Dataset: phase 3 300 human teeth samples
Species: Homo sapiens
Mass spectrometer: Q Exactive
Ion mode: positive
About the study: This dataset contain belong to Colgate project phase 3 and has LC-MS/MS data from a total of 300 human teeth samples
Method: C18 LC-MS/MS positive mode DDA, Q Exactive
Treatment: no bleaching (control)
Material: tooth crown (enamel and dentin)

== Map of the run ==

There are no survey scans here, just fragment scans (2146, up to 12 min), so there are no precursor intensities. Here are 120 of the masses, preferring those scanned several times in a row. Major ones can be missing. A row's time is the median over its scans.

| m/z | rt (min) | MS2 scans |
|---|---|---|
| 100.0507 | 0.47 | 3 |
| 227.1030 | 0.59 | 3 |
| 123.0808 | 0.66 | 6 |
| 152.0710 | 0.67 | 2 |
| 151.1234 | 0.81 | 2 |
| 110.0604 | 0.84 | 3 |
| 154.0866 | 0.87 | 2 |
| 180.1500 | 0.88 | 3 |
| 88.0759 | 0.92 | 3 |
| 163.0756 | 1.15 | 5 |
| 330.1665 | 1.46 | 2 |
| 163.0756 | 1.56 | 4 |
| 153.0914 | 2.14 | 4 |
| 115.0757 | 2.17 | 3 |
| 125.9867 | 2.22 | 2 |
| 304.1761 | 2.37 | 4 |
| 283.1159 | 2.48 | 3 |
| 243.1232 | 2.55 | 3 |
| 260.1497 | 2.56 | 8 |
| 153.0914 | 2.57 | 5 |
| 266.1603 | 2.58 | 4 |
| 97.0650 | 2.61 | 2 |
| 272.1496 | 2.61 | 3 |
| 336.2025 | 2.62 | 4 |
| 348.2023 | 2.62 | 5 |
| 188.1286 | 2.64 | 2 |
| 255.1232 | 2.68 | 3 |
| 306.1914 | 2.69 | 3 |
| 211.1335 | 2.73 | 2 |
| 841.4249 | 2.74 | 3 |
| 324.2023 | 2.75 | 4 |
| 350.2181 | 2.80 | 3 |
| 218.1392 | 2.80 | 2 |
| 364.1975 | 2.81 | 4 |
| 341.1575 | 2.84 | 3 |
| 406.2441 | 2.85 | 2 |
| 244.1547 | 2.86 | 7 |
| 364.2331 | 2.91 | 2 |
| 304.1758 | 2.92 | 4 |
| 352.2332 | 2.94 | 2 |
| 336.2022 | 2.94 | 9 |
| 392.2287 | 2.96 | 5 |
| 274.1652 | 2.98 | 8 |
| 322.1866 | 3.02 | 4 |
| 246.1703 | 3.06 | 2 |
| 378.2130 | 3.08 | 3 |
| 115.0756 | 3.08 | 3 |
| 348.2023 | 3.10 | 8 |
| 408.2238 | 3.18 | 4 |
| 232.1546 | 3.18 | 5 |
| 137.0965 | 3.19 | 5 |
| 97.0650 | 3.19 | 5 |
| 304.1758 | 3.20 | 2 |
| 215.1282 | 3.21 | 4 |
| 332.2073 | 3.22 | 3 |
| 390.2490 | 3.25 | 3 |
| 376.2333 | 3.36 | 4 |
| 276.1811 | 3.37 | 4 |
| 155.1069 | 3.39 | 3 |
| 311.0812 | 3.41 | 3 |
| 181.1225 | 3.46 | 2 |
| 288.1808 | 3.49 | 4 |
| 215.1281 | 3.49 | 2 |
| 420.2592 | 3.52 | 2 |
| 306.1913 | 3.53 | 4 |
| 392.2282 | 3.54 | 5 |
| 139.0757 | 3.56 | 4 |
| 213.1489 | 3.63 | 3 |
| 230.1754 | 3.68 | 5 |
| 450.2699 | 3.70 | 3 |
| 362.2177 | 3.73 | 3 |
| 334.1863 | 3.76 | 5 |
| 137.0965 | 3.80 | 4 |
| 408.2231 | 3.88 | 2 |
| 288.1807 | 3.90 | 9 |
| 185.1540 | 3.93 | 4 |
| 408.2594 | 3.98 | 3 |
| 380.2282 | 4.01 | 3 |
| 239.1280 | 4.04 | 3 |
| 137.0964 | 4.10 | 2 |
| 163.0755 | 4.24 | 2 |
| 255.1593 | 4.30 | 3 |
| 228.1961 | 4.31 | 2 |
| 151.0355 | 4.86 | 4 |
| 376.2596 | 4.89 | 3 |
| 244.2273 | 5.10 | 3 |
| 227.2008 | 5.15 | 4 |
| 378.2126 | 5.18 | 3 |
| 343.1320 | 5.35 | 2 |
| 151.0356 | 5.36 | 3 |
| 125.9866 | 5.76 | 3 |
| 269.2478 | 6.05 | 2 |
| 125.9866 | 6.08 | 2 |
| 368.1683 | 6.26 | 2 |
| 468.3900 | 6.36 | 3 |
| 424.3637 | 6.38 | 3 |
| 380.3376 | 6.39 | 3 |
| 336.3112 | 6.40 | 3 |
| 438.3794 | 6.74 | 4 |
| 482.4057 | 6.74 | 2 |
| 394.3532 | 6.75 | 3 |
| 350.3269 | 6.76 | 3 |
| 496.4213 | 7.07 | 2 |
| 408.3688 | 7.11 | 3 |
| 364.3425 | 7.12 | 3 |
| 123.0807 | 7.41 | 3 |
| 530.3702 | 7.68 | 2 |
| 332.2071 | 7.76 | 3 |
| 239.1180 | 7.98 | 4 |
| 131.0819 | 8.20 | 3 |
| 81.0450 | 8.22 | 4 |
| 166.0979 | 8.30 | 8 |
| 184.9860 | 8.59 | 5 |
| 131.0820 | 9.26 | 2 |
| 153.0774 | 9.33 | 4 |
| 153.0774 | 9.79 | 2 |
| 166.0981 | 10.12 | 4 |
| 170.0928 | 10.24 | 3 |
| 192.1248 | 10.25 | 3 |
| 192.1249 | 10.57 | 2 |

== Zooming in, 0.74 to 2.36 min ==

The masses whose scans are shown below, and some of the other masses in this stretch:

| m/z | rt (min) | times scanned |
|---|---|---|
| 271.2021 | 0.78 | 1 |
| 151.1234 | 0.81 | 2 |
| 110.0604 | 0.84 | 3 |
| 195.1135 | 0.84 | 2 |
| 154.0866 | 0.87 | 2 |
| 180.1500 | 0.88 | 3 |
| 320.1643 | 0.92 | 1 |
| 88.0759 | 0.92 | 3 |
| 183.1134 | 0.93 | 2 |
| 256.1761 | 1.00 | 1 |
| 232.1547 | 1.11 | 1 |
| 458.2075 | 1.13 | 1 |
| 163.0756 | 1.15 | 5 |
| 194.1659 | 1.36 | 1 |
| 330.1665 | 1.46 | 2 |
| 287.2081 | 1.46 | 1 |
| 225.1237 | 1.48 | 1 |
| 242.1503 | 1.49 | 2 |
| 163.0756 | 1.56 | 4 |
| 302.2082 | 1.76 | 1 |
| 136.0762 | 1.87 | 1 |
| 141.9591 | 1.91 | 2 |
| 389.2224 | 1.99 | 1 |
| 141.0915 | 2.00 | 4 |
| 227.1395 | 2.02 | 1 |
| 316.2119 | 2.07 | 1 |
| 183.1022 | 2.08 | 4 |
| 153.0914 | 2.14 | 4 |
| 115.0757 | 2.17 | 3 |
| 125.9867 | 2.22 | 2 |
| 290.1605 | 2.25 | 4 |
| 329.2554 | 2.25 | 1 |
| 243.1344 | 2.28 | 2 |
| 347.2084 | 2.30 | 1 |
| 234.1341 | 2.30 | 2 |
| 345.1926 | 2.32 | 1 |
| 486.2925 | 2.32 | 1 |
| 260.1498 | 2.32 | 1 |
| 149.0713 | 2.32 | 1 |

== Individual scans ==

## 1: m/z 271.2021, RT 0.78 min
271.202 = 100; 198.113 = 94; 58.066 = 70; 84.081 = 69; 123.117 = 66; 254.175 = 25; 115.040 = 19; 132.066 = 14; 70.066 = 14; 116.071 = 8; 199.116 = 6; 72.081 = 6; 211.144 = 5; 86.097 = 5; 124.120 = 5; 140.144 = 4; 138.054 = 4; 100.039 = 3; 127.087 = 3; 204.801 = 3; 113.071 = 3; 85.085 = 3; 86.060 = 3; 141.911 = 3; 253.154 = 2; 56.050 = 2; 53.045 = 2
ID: Ion C14H27N2O3+, likely [M+H]+ of C14H26N2O3; structure open. Estimated probability 0.99.
Possible structures for C14H26N2O3 [M+H]+ (probability): COC(=O)CCC(=O)NC1CC(C)(C)NC(C)(C)C1: 0.19; CC1(C)CC(NC(=O)CCCC(=O)O)CC(C)(C)N1: 0.13; not listed: 0.68
Peak formulas, by exact mass: 58.066: C3H8N+; 70.066: C4H8N+; 72.081: C4H10N+ (C10H17NO3 lost); 84.081: C5H10N+ (C9H17NO3 lost); 86.097: C5H12N+ (C9H15NO3 lost); 115.040: C5H7O3+ (C9H20N2 lost); 116.071: C5H10NO2+ (C9H17NO lost); 123.117: C9H15+ (C5H12N2O3 lost); 132.066: C5H10NO3+ (C9H17N lost); 140.144: C9H18N+ (C5H9NO3 lost); 198.113: C10H16NO3+ (C4H11N lost); 211.144: C11H19N2O2+ (C3H8O lost); 254.175: C14H24NO3+ (NH3 lost); 271.202: C14H27N2O3+ (precursor)

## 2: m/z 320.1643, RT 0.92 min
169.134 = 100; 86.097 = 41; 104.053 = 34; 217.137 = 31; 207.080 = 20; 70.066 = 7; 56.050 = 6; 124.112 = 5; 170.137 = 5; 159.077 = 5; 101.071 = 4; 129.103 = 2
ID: Ion C13H26N3O4S+, likely [M+H]+ of C13H25N3O4S; structure open. Estimated probability 1.00. Class: Carboxylic acids and derivatives.
Peak formulas, by exact mass: 56.050: C3H6N+; 70.066: C4H8N+; 86.097: C5H12N+; 101.071: C4H9N2O+; 104.053: C4H10NS+; 124.112: C8H14N+ (C5H12N2O4S lost); 159.077: C6H11N2O3+ (C7H15NOS lost); 169.134: C9H17N2O+ (C4H9NO3S lost); 207.080: C7H15N2O3S+ (C6H11NO lost); 217.137: C10H21N2OS+ (C3H5NO3 lost)

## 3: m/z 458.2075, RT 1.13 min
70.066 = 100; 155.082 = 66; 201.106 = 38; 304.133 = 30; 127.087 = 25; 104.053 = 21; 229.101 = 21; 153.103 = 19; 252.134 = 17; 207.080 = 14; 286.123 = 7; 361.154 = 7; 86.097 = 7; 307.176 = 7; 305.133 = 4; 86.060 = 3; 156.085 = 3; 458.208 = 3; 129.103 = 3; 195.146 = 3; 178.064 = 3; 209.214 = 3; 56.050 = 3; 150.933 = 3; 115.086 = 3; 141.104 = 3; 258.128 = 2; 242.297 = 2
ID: Ion C19H32N5O6S+, likely [M+H]+ of C19H31N5O6S; structure open. Estimated probability 1.00. Class: Polypeptides.
Possible structures for C19H31N5O6S [M+H]+ (probability): CSCCC(NC(=O)C1CCCN1C(=O)CNC(=O)C1CCCN1)C(=O)NCC(=O)O (in silico): 0.09; CSCCC(NC(=O)C1CCCN1C(=O)C1CCCN1C(=O)CN)C(=O)NCC(=O)O (in silico): 0.04; not listed: 0.87
Peak formulas, by exact mass: 70.066: C4H8N+; 86.097: C5H12N+; 104.053: C4H10NS+; 127.087: C6H11N2O+; 153.103: C8H13N2O+; 155.082: C7H11N2O2+; 201.106: C9H17N2OS+; 252.134: C12H18N3O3+; 286.123: C12H20N3O3S+ (C7H12N2O3 lost); 304.133: C12H22N3O4S+ (C7H10N2O2 lost); 307.176: C15H23N4O3+ (C4H9NO3S lost); 361.154: C14H25N4O5S+ (C5H7NO lost); 458.208: C19H32N5O6S+ (precursor)

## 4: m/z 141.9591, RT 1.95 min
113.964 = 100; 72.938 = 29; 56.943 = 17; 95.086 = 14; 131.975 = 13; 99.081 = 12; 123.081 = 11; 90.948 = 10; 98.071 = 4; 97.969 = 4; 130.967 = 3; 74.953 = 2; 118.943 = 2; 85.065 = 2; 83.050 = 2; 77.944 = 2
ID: Probably not a sample metabolite as such: iron adduct ion, FeC3H4NO2+. Estimated probability 0.97.

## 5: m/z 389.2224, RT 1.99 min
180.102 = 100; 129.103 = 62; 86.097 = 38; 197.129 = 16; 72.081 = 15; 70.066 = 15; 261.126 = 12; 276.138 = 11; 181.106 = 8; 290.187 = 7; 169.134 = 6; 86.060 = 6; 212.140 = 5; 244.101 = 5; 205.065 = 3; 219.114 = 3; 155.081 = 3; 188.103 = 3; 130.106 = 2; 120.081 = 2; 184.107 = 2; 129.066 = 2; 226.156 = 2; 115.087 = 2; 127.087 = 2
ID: Small ions: 129.103 C6H13N2O+, 86.097 C5H12N+, 86.060 C4H8NO+, 72.081 C4H10N+, 70.066 C4H8N+. Candidate ion formulas, none certain: C17H33N4O4S+ 0.18. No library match.

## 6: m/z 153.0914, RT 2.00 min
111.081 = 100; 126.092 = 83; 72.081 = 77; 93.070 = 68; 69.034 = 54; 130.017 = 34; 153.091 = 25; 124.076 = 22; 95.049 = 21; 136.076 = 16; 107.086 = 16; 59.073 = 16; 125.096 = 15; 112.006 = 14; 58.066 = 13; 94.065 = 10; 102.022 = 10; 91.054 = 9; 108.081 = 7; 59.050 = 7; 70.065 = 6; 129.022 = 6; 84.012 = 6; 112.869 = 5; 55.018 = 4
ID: The ion is C9H13O2+.

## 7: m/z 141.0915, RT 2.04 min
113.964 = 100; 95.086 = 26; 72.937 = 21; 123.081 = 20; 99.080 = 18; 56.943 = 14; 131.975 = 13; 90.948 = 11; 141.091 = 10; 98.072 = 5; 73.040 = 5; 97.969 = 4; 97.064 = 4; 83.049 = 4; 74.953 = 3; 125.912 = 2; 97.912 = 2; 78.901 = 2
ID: Ion C8H13O2+, likely [M+H]+ of C8H12O2; structure open. Some main peaks are unassigned, so the spectrum may be mixed.

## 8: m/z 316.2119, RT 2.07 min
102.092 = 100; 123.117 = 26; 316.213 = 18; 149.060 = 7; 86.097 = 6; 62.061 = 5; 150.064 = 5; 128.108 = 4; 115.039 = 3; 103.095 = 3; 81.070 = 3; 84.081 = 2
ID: Ion C16H30NO5+, likely [M+H]+ of C16H29NO5; structure open. Estimated probability 0.90. Class: Fatty Acyls.
Possible structures for C16H29NO5 [M+H]+ (probability): COC(=O)CCC(=O)OCCN1C(C)(C)CC(O)CC1(C)C: 0.11; CC1(C)CC(OC(=O)CCCC(=O)O)CC(C)(C)N1CCO (in silico): 0.03; COC(=O)CCC(=O)OC1CC(C)(C)N(CCO)C(C)(C)C1 (in silico): 0.03; not listed: 0.83
Peak formulas, by exact mass: 62.061: C2H8NO+; 86.097: C5H12N+; 102.092: C5H12NO+; 123.117: C9H15+ (C7H15NO5 lost); 128.108: C7H14NO+ (C9H16O4 lost); 149.060: C9H9O2+; 316.213: C16H30NO5+ (precursor)

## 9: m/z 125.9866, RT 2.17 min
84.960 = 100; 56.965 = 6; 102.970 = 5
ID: Probably not a sample metabolite as such: calcium adduct ion, CaC3H4NO2+. Estimated probability 0.65.

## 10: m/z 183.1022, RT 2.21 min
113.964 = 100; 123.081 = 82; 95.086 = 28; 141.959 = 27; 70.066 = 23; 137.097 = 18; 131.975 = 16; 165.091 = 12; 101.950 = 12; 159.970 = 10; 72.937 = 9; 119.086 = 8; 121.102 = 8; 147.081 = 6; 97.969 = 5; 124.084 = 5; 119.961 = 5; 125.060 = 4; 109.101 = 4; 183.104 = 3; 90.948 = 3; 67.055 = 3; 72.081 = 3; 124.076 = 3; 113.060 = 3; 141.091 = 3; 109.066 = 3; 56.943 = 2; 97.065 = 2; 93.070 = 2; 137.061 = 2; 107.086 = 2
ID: Losses from the precursor: H2O to 165.091, CH2O2 to 137.097. Small ions: 137.097 C9H13O+, 121.102 C9H13+, 119.086 C9H11+, 95.086 C7H11+. Formula: undetermined. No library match.

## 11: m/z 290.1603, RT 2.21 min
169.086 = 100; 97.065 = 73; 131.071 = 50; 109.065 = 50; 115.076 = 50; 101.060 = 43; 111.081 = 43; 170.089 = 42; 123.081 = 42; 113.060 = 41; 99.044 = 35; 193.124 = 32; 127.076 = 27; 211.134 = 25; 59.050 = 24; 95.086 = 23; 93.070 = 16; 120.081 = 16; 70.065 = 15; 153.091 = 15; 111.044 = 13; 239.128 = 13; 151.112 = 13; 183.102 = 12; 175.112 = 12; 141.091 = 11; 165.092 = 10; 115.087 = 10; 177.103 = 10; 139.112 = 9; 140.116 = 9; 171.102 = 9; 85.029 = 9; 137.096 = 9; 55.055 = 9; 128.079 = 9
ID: Ion C13H24NO6+, likely [M+NH4]+ of C13H20O6; structure open. Estimated probability 0.84.
Peak formulas, by exact mass: 55.055: C4H7+; 59.050: C3H7O+; 85.029: C4H5O2+; 93.070: C7H9+ (C6H15NO6 lost); 95.086: C7H11+ (C6H13NO6 lost); 97.065: C6H9O+ (C7H15NO5 lost); 99.044: C5H7O2+ (C8H17NO4 lost); 101.060: C5H9O2+ (C8H15NO4 lost); 109.065: C7H9O+ (C6H15NO5 lost); 111.044: C6H7O2+ (C7H17NO4 lost); 111.081: C7H11O+ (C6H13NO5 lost); 113.060: C6H9O2+ (C7H15NO4 lost); 115.076: C6H11O2+ (C7H13NO4 lost); 127.076: C7H11O2+ (C6H13NO4 lost); 131.071: C6H11O3+ (C7H13NO3 lost); 137.096: C9H13O+ (C4H11NO5 lost); 139.112: C9H15O+ (C4H9NO5 lost); 141.091: C8H13O2+ (C5H11NO4 lost); 151.112: C10H15O+ (C3H9NO5 lost); 153.091: C9H13O2+ (C4H11NO4 lost); 165.092: C10H13O2+; 169.086: C9H13O3+ (C4H11NO3 lost); 171.102: C9H15O3+ (C4H9NO3 lost); 175.112: C12H15O+; 183.102: C10H15O3+ (C3H9NO3 lost); 193.124: C12H17O2+; 211.134: C12H19O3+ (CH5NO3 lost)

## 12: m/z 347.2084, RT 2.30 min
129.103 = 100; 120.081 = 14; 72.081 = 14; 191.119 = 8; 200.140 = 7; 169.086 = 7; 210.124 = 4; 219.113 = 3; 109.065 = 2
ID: Candidate ion formulas, none certain: C18H27N4O3+ 0.67. Top candidate: [M+H]+ of C18H26N4O3. If C18H27N4O3+: assigned ions: 210.124 C10H16N3O2+, 200.140 C9H18N3O2+, 191.119 C11H15N2O+, 169.086 C9H13O3+, 129.103 C6H13N2O+, 120.081 C8H10N+, 72.081 C4H10N+. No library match.

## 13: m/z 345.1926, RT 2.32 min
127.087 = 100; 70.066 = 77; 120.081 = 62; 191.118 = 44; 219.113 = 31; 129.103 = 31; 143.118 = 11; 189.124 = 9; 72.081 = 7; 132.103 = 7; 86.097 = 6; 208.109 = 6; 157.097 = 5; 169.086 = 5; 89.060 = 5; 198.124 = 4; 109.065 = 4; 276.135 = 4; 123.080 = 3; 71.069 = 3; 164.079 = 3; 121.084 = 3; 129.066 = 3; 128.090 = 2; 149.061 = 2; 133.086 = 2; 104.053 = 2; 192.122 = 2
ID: Ion formula probably C18H25N4O3+. This ion alone may not settle the call. Estimated probability 0.68.
Peak formulas, by exact mass: 70.066: C4H8N+; 72.081: C4H10N+; 86.097: C5H12N+; 120.081: C8H10N+; 127.087: C6H11N2O+; 129.103: C6H13N2O+; 132.103: C6H14NO2+; 143.118: C7H15N2O+; 157.097: C7H13N2O2+ (C11H12N2O lost); 169.086: C9H13O3+ (C9H12N4 lost); 189.124: C8H17N2O3+ (C10H8N2 lost); 191.118: C11H15N2O+ (C7H10N2O2 lost); 198.124: C9H16N3O2+ (C9H9NO lost); 208.109: C10H14N3O2+ (C8H11NO lost); 219.113: C12H15N2O2+ (C6H10N2O lost)

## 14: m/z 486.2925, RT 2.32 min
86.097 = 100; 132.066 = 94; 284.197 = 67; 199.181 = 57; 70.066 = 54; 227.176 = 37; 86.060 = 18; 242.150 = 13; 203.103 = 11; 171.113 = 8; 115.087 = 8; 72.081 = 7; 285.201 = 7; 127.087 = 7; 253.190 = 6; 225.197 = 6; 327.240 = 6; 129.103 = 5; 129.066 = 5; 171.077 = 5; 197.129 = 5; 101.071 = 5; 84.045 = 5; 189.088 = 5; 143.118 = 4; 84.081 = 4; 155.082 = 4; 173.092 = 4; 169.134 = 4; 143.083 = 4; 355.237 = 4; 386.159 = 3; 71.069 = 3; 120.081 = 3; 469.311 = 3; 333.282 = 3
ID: Ion C22H40N5O7+, likely [M+H]+ of C22H39N5O7; structure open. Estimated probability 0.98. Class: Polypeptides.
Peak formulas, by exact mass: 70.066: C4H8N+; 72.081: C4H10N+; 84.045: C4H6NO+; 84.081: C5H10N+; 86.060: C4H8NO+; 86.097: C5H12N+; 101.071: C4H9N2O+; 115.087: C5H11N2O+; 127.087: C6H11N2O+; 129.066: C5H9N2O2+; 129.103: C6H13N2O+; 132.066: C5H10NO3+; 143.118: C7H15N2O+; 155.082: C7H11N2O2+; 171.077: C7H11N2O3+; 171.113: C8H15N2O2+; 189.088: C7H13N2O4+; 197.129: C10H17N2O2+; 199.181: C11H23N2O+; 203.103: C8H15N2O4+; 225.197: C13H25N2O+; 227.176: C12H23N2O2+; 242.150: C11H20N3O3+; 284.197: C14H26N3O3+; 327.240: C16H31N4O3+ (C6H9NO4 lost)

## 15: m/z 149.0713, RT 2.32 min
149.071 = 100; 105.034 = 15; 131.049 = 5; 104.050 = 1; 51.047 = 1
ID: Ion C8H9N2O+, likely [M+H]+ of C8H8N2O; structure open. Estimated probability 0.89.
Possible structures for C8H8N2O [M+H]+ (probability): 8,8a-dihydro-3H-quinazolin-4-one, O=C1NC=NC2CC=CC=C12: 0.18; 4-(furan-2-yl)-1,4-dihydropyrimidine, C1=CC(c2ccco2)N=CN1: 0.09; 2-amino-1H-indol-6-ol, Nc1cc2ccc(O)cc2[nH]1: 0.07; N-(methylideneamino)benzamide, C=NNC(=O)c1ccccc1: 0.03; not listed: 0.63
Peak formulas, by exact mass: 104.050: C7H6N+ (CH3NO lost); 105.034: C7H5O+ (CH4N2 lost); 149.071: C8H9N2O+ (precursor)

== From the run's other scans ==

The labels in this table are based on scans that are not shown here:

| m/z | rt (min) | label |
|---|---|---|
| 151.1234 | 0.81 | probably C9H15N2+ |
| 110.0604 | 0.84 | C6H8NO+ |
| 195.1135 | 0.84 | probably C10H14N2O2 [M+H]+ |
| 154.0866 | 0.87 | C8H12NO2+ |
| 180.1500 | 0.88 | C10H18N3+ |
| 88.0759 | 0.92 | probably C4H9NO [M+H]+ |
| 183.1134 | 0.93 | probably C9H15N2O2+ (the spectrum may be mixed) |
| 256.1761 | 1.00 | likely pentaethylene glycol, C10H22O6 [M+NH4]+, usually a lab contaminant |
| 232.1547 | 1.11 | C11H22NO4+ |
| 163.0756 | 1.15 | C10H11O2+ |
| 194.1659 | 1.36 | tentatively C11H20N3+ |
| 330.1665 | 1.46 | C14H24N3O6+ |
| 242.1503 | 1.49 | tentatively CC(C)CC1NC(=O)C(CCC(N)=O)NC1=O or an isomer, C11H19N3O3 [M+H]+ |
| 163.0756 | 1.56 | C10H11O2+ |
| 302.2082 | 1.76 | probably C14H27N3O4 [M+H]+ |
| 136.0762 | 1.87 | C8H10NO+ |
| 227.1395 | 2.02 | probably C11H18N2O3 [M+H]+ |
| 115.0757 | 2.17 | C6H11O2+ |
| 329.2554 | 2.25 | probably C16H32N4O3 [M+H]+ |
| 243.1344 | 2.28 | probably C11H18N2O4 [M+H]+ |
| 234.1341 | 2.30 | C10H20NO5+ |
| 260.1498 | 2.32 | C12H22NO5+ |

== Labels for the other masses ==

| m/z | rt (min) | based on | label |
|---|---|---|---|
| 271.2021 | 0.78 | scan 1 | probably C14H26N2O3 [M+H]+ |
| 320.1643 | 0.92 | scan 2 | probably C13H25N3O4S [M+H]+ |
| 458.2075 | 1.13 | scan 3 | probably C19H31N5O6S [M+H]+ |
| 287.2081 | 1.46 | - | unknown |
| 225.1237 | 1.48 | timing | probably [M+H-NH3]+ of the molecule that gives 242.1503 (tentatively CC(C)CC1NC(=O)C(CCC(N)=O)NC1=O or an isomer) |
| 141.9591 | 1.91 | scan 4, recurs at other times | probably an iron adduct ion (perhaps background, or a peak's tail) |
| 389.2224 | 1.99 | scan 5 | unknown |
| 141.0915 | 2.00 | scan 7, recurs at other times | probably C8H12O2 [M+H]+ (the spectrum may be mixed) (perhaps background, or a peak's tail) |
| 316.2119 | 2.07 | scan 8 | probably C16H29NO5 [M+H]+ |
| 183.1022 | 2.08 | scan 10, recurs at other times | unknown (perhaps background, or a peak's tail) |
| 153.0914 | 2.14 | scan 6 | probably C9H13O2+ |
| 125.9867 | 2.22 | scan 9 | probably a calcium adduct ion |
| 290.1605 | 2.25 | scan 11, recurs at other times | probably C13H20O6 [M+NH4]+ (perhaps background, or a peak's tail) |
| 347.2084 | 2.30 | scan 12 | unknown |
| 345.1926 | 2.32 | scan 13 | tentatively C18H25N4O3+ |
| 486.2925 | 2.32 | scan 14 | probably C22H39N5O7 [M+H]+ |
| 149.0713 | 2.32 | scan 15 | probably C8H8N2O [M+H]+ |

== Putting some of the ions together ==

- At 1.49 min, 2 masses probably come from one molecule, tentatively CC(C)CC1NC(=O)C(CCC(N)=O)NC1=O or an isomer (C11H19N3O3): 242.1503 [M+H]+ and 225.1237 [M+H-NH3]+.